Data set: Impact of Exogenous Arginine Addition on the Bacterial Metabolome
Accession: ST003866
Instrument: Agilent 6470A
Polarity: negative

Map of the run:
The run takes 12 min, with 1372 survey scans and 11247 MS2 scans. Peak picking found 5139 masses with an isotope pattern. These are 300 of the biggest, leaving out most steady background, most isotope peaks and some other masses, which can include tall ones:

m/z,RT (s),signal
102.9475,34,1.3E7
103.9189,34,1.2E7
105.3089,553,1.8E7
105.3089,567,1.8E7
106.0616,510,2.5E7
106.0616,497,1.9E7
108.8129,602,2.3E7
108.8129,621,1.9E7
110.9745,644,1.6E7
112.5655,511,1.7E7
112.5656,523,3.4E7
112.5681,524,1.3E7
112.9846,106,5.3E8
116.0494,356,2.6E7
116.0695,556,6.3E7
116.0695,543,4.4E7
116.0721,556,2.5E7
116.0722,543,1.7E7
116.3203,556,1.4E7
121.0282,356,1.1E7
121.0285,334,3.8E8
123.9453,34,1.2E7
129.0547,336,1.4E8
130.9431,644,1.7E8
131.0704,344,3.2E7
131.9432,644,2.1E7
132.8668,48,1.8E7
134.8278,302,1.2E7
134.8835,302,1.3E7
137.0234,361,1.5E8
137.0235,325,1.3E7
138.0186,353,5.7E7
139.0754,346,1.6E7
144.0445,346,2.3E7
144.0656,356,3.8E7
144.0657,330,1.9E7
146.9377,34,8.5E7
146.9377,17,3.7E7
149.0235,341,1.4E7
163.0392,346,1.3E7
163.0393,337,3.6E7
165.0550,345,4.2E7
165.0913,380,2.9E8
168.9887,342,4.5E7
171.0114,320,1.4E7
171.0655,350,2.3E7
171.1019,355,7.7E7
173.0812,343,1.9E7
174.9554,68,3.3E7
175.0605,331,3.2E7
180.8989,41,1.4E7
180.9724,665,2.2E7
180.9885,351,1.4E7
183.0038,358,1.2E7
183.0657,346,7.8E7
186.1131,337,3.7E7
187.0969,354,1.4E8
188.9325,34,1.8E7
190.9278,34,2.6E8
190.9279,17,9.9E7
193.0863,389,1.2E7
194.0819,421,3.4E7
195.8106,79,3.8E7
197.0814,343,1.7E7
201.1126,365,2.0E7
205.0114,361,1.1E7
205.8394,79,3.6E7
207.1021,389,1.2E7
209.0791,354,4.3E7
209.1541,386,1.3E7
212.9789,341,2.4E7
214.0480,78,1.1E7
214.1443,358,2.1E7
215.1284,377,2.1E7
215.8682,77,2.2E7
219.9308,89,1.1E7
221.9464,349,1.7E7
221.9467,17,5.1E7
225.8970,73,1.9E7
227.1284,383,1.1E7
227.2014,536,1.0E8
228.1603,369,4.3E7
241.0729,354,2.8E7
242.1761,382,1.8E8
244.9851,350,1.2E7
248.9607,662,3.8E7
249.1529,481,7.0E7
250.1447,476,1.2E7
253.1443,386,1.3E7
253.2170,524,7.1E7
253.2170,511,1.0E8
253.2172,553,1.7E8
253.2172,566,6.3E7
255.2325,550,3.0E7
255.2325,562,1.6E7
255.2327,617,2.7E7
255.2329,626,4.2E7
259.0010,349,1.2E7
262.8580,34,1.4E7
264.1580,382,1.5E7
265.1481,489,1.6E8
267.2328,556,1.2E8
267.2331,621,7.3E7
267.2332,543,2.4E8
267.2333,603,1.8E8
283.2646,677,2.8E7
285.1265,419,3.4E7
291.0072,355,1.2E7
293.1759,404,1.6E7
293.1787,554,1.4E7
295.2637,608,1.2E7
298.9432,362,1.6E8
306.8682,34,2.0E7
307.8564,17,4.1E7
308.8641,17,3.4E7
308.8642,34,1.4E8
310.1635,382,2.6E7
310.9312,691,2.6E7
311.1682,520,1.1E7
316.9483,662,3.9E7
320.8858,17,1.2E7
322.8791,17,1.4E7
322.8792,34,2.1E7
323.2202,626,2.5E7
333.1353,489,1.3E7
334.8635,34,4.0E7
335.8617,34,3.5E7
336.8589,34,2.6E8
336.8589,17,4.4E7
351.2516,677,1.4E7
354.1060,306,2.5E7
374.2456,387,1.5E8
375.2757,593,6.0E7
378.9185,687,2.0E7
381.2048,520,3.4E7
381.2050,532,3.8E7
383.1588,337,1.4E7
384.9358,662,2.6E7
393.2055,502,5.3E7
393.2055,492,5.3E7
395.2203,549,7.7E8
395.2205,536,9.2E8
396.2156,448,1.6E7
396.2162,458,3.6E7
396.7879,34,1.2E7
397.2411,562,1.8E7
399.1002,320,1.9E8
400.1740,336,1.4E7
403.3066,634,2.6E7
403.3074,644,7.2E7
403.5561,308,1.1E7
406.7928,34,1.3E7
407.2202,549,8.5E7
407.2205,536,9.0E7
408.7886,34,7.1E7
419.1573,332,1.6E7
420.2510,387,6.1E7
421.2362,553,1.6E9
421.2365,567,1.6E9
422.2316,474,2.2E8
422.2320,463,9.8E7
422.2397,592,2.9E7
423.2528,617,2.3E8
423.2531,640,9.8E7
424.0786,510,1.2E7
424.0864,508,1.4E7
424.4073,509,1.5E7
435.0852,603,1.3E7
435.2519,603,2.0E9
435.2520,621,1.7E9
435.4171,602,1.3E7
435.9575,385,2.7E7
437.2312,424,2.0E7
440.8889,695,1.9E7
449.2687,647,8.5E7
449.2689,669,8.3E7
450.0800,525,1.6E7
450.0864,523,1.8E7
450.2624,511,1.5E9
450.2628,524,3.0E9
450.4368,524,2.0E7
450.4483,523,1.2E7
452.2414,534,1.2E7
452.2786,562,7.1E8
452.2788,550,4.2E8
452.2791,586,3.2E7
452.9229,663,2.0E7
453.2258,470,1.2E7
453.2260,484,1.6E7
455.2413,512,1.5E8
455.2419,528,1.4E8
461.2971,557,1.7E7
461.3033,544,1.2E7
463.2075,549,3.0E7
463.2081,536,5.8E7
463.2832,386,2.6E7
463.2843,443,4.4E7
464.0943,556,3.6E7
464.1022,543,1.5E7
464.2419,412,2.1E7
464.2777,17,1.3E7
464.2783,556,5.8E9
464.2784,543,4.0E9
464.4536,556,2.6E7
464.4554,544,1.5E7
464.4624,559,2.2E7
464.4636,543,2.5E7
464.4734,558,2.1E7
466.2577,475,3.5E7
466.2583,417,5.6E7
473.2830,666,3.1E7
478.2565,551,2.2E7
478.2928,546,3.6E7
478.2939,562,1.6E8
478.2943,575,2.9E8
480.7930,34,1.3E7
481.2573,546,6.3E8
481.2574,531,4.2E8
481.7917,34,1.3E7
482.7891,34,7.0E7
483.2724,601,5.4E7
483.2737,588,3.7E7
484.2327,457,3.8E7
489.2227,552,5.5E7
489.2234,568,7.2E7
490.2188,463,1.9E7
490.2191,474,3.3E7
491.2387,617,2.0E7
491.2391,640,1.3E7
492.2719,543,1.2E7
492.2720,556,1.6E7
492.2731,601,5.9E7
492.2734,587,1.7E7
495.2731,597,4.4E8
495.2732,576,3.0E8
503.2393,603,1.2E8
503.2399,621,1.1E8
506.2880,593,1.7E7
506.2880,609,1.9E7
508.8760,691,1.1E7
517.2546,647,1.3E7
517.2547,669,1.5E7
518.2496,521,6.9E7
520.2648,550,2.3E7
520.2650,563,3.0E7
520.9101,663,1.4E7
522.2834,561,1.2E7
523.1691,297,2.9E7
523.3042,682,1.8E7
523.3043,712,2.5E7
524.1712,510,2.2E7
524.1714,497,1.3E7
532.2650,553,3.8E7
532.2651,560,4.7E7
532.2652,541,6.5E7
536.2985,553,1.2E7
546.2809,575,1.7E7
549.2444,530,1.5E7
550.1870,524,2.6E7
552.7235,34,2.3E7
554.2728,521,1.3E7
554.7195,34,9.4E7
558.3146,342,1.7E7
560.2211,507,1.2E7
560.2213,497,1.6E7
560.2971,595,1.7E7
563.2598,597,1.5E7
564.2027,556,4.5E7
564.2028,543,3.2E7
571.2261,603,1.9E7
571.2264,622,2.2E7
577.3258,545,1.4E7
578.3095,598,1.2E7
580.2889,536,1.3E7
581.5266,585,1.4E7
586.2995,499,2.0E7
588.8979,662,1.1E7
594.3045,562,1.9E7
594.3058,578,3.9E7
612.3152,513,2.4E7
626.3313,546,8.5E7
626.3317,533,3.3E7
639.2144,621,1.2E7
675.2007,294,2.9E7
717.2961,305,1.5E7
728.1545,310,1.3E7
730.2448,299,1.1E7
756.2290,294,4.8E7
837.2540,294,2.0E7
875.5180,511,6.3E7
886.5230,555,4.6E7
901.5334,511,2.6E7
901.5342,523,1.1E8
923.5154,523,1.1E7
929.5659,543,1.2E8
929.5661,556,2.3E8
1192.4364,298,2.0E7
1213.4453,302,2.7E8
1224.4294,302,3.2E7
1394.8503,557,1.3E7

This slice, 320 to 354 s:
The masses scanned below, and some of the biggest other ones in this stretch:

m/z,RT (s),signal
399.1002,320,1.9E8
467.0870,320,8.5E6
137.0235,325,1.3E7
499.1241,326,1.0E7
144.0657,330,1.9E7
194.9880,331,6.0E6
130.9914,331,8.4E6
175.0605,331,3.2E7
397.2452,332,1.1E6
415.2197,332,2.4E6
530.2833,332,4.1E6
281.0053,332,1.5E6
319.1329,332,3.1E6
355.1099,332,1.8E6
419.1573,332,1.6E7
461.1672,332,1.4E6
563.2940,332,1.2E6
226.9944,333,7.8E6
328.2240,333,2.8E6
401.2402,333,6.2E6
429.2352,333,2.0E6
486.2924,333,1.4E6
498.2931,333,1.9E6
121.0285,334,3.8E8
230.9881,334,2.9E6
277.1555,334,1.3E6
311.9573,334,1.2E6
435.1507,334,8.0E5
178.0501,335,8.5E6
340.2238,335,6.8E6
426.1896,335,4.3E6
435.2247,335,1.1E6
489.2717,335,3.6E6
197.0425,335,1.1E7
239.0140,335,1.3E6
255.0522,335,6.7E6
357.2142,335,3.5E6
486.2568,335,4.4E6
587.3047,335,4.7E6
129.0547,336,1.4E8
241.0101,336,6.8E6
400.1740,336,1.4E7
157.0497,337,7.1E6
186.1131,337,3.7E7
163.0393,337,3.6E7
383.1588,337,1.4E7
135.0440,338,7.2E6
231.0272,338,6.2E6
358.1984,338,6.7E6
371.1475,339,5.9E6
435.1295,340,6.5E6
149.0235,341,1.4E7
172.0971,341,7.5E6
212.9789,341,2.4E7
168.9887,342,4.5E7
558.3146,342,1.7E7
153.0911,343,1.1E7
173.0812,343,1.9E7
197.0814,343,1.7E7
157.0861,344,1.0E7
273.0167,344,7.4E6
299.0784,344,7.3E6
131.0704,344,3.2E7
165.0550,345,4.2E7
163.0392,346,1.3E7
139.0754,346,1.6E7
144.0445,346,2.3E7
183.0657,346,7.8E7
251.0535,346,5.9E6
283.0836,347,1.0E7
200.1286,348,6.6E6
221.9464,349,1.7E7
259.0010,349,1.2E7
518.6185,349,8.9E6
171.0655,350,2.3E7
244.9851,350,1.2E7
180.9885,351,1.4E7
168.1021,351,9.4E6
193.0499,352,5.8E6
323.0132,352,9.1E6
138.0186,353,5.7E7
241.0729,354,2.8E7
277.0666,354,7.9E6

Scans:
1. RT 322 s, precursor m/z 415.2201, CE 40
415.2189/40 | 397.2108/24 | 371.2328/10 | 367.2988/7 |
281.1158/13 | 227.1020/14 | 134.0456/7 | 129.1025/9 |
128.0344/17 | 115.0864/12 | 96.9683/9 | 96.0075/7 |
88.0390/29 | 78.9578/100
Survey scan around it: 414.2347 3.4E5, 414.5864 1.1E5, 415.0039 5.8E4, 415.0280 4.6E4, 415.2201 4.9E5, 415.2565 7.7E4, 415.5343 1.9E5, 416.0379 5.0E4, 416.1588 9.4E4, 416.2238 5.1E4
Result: No confident formula. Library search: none.

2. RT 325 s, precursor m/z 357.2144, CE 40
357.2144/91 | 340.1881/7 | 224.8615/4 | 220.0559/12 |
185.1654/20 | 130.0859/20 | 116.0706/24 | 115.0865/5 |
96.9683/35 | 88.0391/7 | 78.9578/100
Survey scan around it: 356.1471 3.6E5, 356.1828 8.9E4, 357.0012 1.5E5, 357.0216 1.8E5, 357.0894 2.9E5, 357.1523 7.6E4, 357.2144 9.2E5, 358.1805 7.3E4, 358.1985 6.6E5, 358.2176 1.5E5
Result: The ion is C16H29N4O5-. This scan alone may not settle the call.

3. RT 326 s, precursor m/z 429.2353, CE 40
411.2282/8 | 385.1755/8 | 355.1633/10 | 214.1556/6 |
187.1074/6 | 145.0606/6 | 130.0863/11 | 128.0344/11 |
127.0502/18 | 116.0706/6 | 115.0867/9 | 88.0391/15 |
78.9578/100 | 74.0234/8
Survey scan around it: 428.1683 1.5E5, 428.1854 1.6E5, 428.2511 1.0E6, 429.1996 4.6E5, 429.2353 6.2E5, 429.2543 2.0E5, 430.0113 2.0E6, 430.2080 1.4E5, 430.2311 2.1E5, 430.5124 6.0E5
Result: Best ion formula, uncertain: C19H33N4O7-. This scan alone may not settle the call. The spectrum may be mixed.

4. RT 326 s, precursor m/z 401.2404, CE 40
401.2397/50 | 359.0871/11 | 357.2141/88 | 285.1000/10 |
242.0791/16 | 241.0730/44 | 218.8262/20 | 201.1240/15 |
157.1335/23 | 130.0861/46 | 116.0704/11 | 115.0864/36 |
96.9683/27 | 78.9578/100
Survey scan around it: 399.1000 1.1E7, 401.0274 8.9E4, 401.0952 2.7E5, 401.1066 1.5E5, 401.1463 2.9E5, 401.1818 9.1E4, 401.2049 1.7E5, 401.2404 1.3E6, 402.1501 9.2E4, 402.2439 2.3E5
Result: Likely formula C18H34N4O6 ([M-H]-, ion C18H33N4O6-).

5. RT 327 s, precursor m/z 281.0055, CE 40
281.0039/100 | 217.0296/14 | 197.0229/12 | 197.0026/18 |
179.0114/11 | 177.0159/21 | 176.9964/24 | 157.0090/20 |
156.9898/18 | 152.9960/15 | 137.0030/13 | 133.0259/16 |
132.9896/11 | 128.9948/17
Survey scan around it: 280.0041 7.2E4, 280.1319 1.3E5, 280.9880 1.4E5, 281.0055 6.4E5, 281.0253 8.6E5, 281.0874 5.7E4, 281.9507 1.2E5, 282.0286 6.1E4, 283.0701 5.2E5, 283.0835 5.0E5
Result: Best ion formula, uncertain: C8H4F7O3-. Another ion of the same compound would help confirm this. Estimated probability 0.85. The spectrum may be mixed.
Peaks: m/z 132.9896 C5F3O-; m/z 133.0259 C6H4F3-; m/z 179.0114 C7H3F4O-; m/z 281.0039 C8H4F7O3- (precursor)

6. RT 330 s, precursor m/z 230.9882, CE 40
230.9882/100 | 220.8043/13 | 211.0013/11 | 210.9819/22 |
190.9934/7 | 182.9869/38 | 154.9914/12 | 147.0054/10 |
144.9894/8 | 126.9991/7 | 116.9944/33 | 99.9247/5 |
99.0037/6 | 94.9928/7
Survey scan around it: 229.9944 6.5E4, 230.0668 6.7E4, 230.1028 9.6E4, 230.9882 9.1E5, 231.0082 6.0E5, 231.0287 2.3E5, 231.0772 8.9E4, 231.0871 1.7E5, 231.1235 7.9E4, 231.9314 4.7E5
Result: Likely formula C7H2F6O2 ([M-H]-, ion C7HF6O2-). This scan alone may not settle the call. Estimated probability 0.78. The spectrum may be mixed.
Peaks: m/z 99.0037 C5HF2-; m/z 116.9944 C5F3-; m/z 154.9914 C5F5- (C2HFO2 lost); m/z 210.9819 C7F5O2- (HF lost); m/z 230.9882 C7HF6O2- (precursor)

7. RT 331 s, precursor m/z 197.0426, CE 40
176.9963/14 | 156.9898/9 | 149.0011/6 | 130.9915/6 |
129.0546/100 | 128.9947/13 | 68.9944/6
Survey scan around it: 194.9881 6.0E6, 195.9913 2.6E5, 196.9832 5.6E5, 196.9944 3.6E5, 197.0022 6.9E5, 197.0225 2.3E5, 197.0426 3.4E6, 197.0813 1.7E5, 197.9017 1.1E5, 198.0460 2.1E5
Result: The ion is C7H10NaO5-. Another ion of the same compound would help confirm this. Estimated probability 0.98.
Peaks: m/z 68.9944 CH2NaO2-; m/z 129.0546 C6H9O3- (CHNaO2 lost)

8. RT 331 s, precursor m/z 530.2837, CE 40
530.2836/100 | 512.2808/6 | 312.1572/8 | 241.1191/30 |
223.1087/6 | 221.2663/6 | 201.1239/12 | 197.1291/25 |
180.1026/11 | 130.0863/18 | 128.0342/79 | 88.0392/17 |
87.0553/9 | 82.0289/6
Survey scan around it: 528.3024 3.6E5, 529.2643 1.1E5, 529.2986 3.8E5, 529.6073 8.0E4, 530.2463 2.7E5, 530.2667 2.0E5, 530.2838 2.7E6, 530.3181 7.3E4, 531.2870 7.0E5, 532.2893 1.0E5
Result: No confident formula. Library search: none.

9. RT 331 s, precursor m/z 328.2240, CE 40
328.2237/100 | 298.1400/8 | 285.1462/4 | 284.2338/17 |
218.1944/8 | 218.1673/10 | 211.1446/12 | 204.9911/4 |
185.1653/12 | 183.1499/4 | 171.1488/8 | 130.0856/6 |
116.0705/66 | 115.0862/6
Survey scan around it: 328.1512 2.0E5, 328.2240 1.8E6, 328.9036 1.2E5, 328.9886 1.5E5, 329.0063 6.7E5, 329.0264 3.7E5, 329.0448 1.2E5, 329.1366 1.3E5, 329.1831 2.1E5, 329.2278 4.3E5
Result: Likely formula C16H31N3O4 ([M-H]-, ion C16H30N3O4-). Estimated probability 0.98.
Peaks: m/z 115.0862 C5H11N2O-; m/z 116.0705 C5H10NO2-; m/z 130.0856 C6H12NO2-; m/z 171.1488 C9H19N2O-; m/z 183.1499 C10H19N2O-; m/z 185.1653 C10H21N2O-; m/z 211.1446 C11H19N2O2-; m/z 218.1673 C15H22O-•; m/z 284.2338 C15H30N3O2- (CO2 lost); m/z 328.2237 C16H30N3O4- (precursor)

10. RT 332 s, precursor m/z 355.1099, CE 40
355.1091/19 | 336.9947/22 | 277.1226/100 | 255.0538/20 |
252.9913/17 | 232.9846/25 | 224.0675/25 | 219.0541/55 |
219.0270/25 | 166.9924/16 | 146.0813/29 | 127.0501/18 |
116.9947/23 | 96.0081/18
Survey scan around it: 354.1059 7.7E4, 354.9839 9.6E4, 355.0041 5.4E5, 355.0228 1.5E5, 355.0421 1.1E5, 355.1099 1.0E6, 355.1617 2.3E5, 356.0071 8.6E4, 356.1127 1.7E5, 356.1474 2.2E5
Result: Likely formula C13H24N2O5S ([M+Cl]-, ion C13H24ClN2O5S-). Another ion of the same compound would help confirm this. Estimated probability 0.93.
Peaks: m/z 96.0081 C4H2NO2-; m/z 127.0501 C5H7N2O2-; m/z 146.0813 C6H12NO3-; m/z 166.9924 C5H8ClO2S-; m/z 219.0541 C8H12ClN2O3-; m/z 224.0675 C8H15ClNO4-; m/z 252.9913 C8H10ClO5S-; m/z 255.0538 C11H12ClN2O3-; m/z 277.1226 C11H21N2O4S- (C2H3ClO lost); m/z 355.1091 C13H24ClN2O5S- (precursor)

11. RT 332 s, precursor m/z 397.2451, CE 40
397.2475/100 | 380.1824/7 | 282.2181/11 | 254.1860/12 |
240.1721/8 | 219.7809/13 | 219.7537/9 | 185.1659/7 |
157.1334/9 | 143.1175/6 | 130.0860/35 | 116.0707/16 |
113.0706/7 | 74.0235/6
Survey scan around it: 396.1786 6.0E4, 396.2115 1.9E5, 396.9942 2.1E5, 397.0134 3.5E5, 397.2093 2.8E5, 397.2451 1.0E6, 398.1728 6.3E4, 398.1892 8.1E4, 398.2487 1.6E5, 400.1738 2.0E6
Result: No confident formula. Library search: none.

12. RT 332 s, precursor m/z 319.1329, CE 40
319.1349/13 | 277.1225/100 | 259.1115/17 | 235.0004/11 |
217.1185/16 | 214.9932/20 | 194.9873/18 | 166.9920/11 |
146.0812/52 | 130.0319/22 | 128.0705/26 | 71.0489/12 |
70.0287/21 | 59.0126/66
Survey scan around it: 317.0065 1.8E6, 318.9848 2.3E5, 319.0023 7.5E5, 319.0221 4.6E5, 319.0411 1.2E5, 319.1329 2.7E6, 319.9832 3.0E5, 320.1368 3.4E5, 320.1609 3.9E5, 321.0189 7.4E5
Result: Elutes with scan 10, and the two masses fit one molecule, C13H24N2O5S, as [M+Cl]- there and [M-H]- here. The ion is then C13H23N2O5S-.
Peaks: m/z 59.0126 C2H3O2-; m/z 70.0287 C3H4NO-; m/z 71.0489 C4H7O-; m/z 128.0705 C6H10NO2-; m/z 130.0319 C5H8NOS-; m/z 146.0812 C6H12NO3-; m/z 217.1185 C9H17N2O4-; m/z 259.1115 C11H19N2O3S- (C2H4O2 lost); m/z 277.1225 C11H21N2O4S- (C2H2O lost); m/z 319.1349 C13H23N2O5S- (precursor)

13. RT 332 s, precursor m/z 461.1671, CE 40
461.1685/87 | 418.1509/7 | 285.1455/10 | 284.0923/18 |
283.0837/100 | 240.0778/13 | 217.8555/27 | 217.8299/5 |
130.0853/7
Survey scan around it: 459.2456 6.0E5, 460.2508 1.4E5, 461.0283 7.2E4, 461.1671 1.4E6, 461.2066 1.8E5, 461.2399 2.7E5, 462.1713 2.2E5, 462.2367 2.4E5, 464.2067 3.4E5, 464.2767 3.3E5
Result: Formula candidates: C21H25N4O8-, score 0.20. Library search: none.

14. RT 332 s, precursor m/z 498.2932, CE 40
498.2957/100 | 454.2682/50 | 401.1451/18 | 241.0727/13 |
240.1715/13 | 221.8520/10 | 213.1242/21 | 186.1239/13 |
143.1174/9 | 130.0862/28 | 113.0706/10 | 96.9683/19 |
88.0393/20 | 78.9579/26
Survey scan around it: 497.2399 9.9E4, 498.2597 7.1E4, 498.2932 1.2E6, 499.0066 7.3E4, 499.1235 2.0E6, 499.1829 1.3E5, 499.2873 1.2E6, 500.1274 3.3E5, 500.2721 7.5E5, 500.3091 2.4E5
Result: No confident formula. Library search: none.

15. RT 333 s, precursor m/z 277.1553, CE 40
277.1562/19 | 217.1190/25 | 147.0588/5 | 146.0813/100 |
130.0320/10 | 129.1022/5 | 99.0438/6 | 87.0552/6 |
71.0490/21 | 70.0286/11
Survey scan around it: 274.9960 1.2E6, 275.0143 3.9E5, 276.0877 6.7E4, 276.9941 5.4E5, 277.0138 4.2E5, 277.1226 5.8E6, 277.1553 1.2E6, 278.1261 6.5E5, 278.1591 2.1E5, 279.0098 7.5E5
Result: Likely formula C15H22N2O3 ([M-H]-, ion C15H21N2O3-). Estimated probability 0.78. Likely class: Carboxylic acids and derivatives. The spectrum may be mixed.
Peaks: m/z 70.0286 C3H4NO-; m/z 71.0490 C4H7O-; m/z 87.0552 C3H7N2O-; m/z 99.0438 C5H7O2-; m/z 129.1022 C6H13N2O-; m/z 146.0813 C6H12NO3-; m/z 277.1562 C15H21N2O3- (precursor)

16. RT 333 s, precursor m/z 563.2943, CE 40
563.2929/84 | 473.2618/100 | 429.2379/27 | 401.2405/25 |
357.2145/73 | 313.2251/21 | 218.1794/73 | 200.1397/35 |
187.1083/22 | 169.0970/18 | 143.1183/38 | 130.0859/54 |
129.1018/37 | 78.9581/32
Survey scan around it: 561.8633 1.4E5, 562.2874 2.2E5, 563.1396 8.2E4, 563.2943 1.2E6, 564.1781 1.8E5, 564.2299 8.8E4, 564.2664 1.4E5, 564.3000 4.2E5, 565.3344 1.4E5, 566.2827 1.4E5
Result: Losses from the precursor: C6H10O5 to 401.2405. No confident formula. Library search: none.

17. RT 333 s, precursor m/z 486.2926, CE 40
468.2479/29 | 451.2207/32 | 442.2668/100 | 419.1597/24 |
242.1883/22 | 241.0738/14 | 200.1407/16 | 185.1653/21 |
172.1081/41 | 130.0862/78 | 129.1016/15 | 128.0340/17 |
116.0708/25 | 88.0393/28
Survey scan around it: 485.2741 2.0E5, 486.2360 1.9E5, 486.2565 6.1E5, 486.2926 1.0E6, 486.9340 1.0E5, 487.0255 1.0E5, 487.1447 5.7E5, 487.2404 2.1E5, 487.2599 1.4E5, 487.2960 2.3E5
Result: No confident formula. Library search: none. The spectrum may be mixed.

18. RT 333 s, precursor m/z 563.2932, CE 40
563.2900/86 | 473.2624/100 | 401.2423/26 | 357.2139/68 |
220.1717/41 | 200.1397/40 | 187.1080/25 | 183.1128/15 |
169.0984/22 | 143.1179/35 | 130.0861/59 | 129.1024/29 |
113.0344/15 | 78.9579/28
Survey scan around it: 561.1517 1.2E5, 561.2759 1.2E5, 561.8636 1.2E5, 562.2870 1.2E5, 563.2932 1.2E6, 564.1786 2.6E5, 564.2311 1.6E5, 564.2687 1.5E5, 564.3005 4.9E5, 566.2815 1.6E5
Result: No confident formula. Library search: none.

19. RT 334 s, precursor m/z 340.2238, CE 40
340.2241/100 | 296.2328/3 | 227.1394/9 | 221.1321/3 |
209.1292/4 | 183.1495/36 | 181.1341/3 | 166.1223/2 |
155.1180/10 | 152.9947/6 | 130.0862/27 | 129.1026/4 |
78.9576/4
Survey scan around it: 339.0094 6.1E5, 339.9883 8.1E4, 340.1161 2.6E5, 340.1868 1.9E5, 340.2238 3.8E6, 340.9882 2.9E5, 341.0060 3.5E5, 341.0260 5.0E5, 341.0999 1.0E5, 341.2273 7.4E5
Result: [M-H]- of C17H31N3O4. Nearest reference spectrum diprotin A, CCC(C)C(N)C(=O)N1CCCC1C(=O)NC(C(=O)O)C(C)CC; the fit is partial, so an isomer is as likely.
Peaks: m/z 129.1026 C6H13N2O-; m/z 130.0862 C6H12NO2-; m/z 155.1180 C8H15N2O-; m/z 183.1495 C10H19N2O-; m/z 209.1292 C11H17N2O2-; m/z 227.1394 C11H19N2O3-; m/z 296.2328 C16H30N3O2- (CO2 lost); m/z 340.2241 C17H30N3O4- (precursor)

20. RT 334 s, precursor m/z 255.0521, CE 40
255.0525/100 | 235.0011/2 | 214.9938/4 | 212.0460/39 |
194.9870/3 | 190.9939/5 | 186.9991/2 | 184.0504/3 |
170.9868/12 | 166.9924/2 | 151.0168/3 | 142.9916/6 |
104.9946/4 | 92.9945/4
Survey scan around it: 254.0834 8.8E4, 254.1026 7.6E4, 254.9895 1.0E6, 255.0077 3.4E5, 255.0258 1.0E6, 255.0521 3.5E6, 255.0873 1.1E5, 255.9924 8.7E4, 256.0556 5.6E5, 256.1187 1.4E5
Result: Likely formula C12H8N4O3 ([M-H]-, ion C12H7N4O3-). Estimated probability 0.99.
Peaks: m/z 184.0504 C10H6N3O- (C2HNO2 lost); m/z 212.0460 C11H6N3O2- (HNCO lost); m/z 255.0525 C12H7N4O3- (precursor)
Structure candidates for C12H8N4O3 [M-H]-, most likely first: 6-phenyl-1,8-dihydropteridine-2,4,7-trione, O=c1[nH]c(=O)c2nc(-c3ccccc3)c(=O)[nH]c2[nH]1 0.10; other 0.90

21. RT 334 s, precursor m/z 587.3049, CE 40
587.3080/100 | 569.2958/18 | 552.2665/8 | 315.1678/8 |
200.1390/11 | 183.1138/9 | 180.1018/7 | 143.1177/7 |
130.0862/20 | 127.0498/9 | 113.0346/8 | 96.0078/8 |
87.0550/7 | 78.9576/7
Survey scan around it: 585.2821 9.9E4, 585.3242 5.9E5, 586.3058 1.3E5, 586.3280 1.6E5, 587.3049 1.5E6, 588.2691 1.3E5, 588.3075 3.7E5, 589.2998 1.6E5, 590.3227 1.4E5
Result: Losses from the precursor: H2O + NH3 to 552.2665. No confident formula. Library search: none.

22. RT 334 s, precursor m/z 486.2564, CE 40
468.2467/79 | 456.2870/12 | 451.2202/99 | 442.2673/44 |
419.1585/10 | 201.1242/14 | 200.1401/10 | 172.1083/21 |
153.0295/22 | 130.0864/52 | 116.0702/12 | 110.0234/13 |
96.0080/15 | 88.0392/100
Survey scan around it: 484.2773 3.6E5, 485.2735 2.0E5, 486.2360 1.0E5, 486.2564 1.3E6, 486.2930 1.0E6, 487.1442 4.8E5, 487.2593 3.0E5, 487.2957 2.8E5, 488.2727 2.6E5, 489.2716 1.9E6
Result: The ion is C21H36N5O8-. Estimated probability 0.98.
Peaks: m/z 88.0392 C3H6NO2-; m/z 96.0080 C4H2NO2-; m/z 110.0234 C5H4NO2-; m/z 116.0702 C5H10NO2-; m/z 130.0864 C6H12NO2-; m/z 153.0295 C6H5N2O3-; m/z 172.1083 C7H14N3O2-; m/z 200.1401 C9H18N3O2-; m/z 201.1242 C9H17N2O3-

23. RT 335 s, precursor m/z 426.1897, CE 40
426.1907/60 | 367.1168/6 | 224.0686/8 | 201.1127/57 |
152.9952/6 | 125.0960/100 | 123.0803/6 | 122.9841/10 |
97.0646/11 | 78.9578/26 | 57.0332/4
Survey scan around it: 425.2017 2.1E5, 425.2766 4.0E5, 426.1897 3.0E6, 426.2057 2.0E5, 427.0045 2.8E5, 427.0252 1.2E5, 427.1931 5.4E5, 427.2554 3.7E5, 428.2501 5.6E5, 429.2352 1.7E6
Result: Formula candidates: C17H33NO9P-, score 0.87. The first would be C17H34NO9P as [M-H]-. Assuming C17H33NO9P-: fragment formulas: 224.0686 C7H15NO5P-, 201.1127 C10H17O4-, 152.9952 C3H6O5P-, 125.0960 C8H13O-, 123.0803 C8H11O-, 122.9841 C2H4O4P-, 97.0646 C6H9O-, 78.9578 O3P-. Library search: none.

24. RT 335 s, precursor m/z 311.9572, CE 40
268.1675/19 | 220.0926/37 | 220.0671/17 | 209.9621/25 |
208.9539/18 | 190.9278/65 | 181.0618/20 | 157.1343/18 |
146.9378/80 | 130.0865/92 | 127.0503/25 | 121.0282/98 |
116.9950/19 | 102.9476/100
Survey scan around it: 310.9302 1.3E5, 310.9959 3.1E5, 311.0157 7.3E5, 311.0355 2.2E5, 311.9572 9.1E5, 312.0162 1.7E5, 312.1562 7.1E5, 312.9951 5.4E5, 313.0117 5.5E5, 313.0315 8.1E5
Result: No confident formula. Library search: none.

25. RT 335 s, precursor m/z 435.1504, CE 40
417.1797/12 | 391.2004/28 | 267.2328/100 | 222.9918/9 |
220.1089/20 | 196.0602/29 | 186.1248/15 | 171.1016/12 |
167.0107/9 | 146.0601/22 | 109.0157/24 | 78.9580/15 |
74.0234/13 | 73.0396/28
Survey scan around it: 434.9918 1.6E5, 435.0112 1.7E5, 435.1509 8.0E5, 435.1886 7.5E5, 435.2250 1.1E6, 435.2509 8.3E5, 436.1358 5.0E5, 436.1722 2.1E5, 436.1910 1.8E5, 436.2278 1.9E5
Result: No confident formula. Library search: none. The spectrum may be mixed.

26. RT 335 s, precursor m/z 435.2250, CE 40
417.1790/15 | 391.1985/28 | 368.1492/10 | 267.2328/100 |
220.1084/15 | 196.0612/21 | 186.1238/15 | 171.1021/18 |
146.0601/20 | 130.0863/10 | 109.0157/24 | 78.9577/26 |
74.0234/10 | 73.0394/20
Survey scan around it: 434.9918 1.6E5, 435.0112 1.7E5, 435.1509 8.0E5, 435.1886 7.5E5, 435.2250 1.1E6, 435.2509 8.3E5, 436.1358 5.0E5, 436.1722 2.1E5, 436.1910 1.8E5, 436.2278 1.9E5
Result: Formula candidates: C21H31N4O6-, score 0.13. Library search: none. The spectrum may be mixed.

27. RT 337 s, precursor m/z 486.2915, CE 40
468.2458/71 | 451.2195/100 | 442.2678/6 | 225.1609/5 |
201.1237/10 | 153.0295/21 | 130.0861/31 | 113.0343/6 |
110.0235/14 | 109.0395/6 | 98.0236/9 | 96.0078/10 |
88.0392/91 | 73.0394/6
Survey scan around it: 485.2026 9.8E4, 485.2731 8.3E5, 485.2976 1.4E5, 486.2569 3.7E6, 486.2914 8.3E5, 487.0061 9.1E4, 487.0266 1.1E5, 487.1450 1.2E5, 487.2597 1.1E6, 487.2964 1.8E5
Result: No confident formula. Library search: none. The spectrum may be mixed.

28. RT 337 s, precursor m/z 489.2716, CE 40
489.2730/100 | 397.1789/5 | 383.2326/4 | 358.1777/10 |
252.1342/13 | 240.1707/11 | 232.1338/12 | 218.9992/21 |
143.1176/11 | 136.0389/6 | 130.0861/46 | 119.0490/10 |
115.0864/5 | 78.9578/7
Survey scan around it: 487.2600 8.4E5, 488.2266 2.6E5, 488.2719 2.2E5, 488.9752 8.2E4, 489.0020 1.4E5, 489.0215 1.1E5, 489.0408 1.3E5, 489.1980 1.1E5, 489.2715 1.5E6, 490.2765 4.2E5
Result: No confident formula. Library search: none.

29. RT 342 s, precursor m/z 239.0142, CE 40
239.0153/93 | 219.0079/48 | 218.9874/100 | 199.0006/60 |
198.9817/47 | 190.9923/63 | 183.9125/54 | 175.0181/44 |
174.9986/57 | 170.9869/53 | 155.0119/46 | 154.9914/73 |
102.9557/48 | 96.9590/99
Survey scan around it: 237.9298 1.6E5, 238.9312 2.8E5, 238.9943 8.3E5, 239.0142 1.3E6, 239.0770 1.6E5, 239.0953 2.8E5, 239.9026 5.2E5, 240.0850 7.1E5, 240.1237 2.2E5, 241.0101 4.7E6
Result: Losses from the precursor: HF to 219.0079. No confident formula. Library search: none. The spectrum may be mixed.

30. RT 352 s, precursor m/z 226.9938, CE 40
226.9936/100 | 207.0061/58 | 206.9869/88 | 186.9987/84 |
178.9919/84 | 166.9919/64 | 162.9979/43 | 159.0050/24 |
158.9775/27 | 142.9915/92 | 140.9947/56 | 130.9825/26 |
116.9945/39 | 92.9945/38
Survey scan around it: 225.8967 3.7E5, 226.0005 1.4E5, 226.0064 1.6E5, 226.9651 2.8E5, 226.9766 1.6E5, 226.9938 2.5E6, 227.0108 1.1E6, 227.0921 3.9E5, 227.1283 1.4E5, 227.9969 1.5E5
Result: Best ion formula, uncertain: C5H2F7O2-. Estimated probability 0.73.
Peaks: m/z 92.9945 C3F3-; m/z 116.9945 C5F3-; m/z 142.9915 C4F5- (CH2F2O2 lost); m/z 162.9979 C4HF6- (CHFO2 lost); m/z 166.9919 C3HF6O- (C2HFO lost); m/z 178.9919 C4HF6O- (CHFO lost); m/z 206.9869 C5HF6O2- (HF lost); m/z 226.9936 C5H2F7O2- (precursor)

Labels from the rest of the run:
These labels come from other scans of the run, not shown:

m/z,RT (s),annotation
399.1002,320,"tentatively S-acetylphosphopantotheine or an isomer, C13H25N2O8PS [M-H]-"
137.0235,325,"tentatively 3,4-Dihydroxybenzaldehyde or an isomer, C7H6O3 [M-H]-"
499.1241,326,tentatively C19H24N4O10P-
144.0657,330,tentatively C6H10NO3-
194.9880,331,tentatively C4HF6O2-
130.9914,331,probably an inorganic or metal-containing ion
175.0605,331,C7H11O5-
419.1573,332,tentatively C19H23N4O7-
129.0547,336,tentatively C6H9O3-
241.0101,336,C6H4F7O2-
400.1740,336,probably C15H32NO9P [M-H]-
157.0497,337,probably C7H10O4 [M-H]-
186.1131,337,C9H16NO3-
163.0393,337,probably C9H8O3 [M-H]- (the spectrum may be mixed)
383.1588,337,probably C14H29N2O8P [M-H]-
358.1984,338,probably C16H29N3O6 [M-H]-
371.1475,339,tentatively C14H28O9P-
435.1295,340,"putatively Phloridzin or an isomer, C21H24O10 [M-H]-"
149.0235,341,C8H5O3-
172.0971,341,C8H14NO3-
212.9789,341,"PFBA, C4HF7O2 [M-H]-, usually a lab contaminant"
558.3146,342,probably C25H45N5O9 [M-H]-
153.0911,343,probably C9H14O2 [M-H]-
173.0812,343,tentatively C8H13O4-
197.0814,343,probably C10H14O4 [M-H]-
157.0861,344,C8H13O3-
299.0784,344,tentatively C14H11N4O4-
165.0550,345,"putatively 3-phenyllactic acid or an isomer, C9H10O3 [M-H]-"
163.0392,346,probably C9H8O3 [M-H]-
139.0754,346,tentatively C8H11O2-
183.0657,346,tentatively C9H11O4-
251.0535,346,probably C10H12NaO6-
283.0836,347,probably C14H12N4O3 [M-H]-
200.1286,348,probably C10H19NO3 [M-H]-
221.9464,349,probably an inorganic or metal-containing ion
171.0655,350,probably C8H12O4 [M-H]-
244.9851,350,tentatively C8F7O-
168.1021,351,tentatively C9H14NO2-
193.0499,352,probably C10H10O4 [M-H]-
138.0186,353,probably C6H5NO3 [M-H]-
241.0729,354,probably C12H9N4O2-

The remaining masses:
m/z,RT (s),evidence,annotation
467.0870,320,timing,probably [M-H+HCOONa]- of the molecule that gives 399.1002 (tentatively S-acetylphosphopantotheine or an isomer)
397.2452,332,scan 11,not assigned
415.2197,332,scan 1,not assigned
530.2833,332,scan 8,not assigned
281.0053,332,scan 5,tentatively C8H4F7O3- (the spectrum may be mixed)
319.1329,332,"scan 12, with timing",probably [M-H]- of the molecule that gives 355.1099 (C13H24N2O5S)
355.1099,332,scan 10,probably C13H24N2O5S [M+Cl]-
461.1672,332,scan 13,not assigned
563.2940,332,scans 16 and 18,not assigned
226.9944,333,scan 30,tentatively C5H2F7O2-
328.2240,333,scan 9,probably C16H31N3O4 [M-H]-
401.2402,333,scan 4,probably C18H34N4O6 [M-H]-
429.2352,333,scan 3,tentatively C19H33N4O7- (the spectrum may be mixed)
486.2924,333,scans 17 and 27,not assigned
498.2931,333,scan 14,not assigned
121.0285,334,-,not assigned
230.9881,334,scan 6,probably C7H2F6O2 [M-H]- (the spectrum may be mixed)
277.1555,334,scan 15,probably C15H22N2O3 [M-H]- (the spectrum may be mixed)
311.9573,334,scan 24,not assigned
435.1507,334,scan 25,not assigned
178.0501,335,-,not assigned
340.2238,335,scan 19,"tentatively diprotin A or an isomer, C17H31N3O4 [M-H]-"
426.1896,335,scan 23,not assigned
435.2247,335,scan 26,not assigned
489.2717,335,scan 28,not assigned
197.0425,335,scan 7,probably C7H10NaO5-
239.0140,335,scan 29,not assigned
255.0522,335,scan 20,probably C12H8N4O3 [M-H]-
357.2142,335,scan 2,probably C16H29N4O5-
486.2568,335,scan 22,C21H36N5O8-
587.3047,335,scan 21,not assigned
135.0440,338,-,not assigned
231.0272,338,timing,probably [M-H+HCOONa]- of the molecule that gives 163.0393 (C9H8O3)
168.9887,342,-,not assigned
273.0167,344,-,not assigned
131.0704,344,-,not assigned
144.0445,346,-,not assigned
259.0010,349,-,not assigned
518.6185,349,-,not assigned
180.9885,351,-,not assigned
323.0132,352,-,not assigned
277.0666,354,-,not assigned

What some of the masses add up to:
- At 320 s, 2 masses probably come from one molecule, tentatively S-acetylphosphopantotheine or an isomer (C13H25N2O8PS): 399.1002 [M-H]- and 467.0870 [M-H+HCOONa]-.
- At 332 s, 2 masses probably come from one molecule, C13H24N2O5S: 355.1099 [M+Cl]- and 319.1329 [M-H]-.
- At 337 s, 2 masses probably come from one molecule, C9H8O3: 163.0393 [M-H]- and 231.0272 [M-H+HCOONa]-.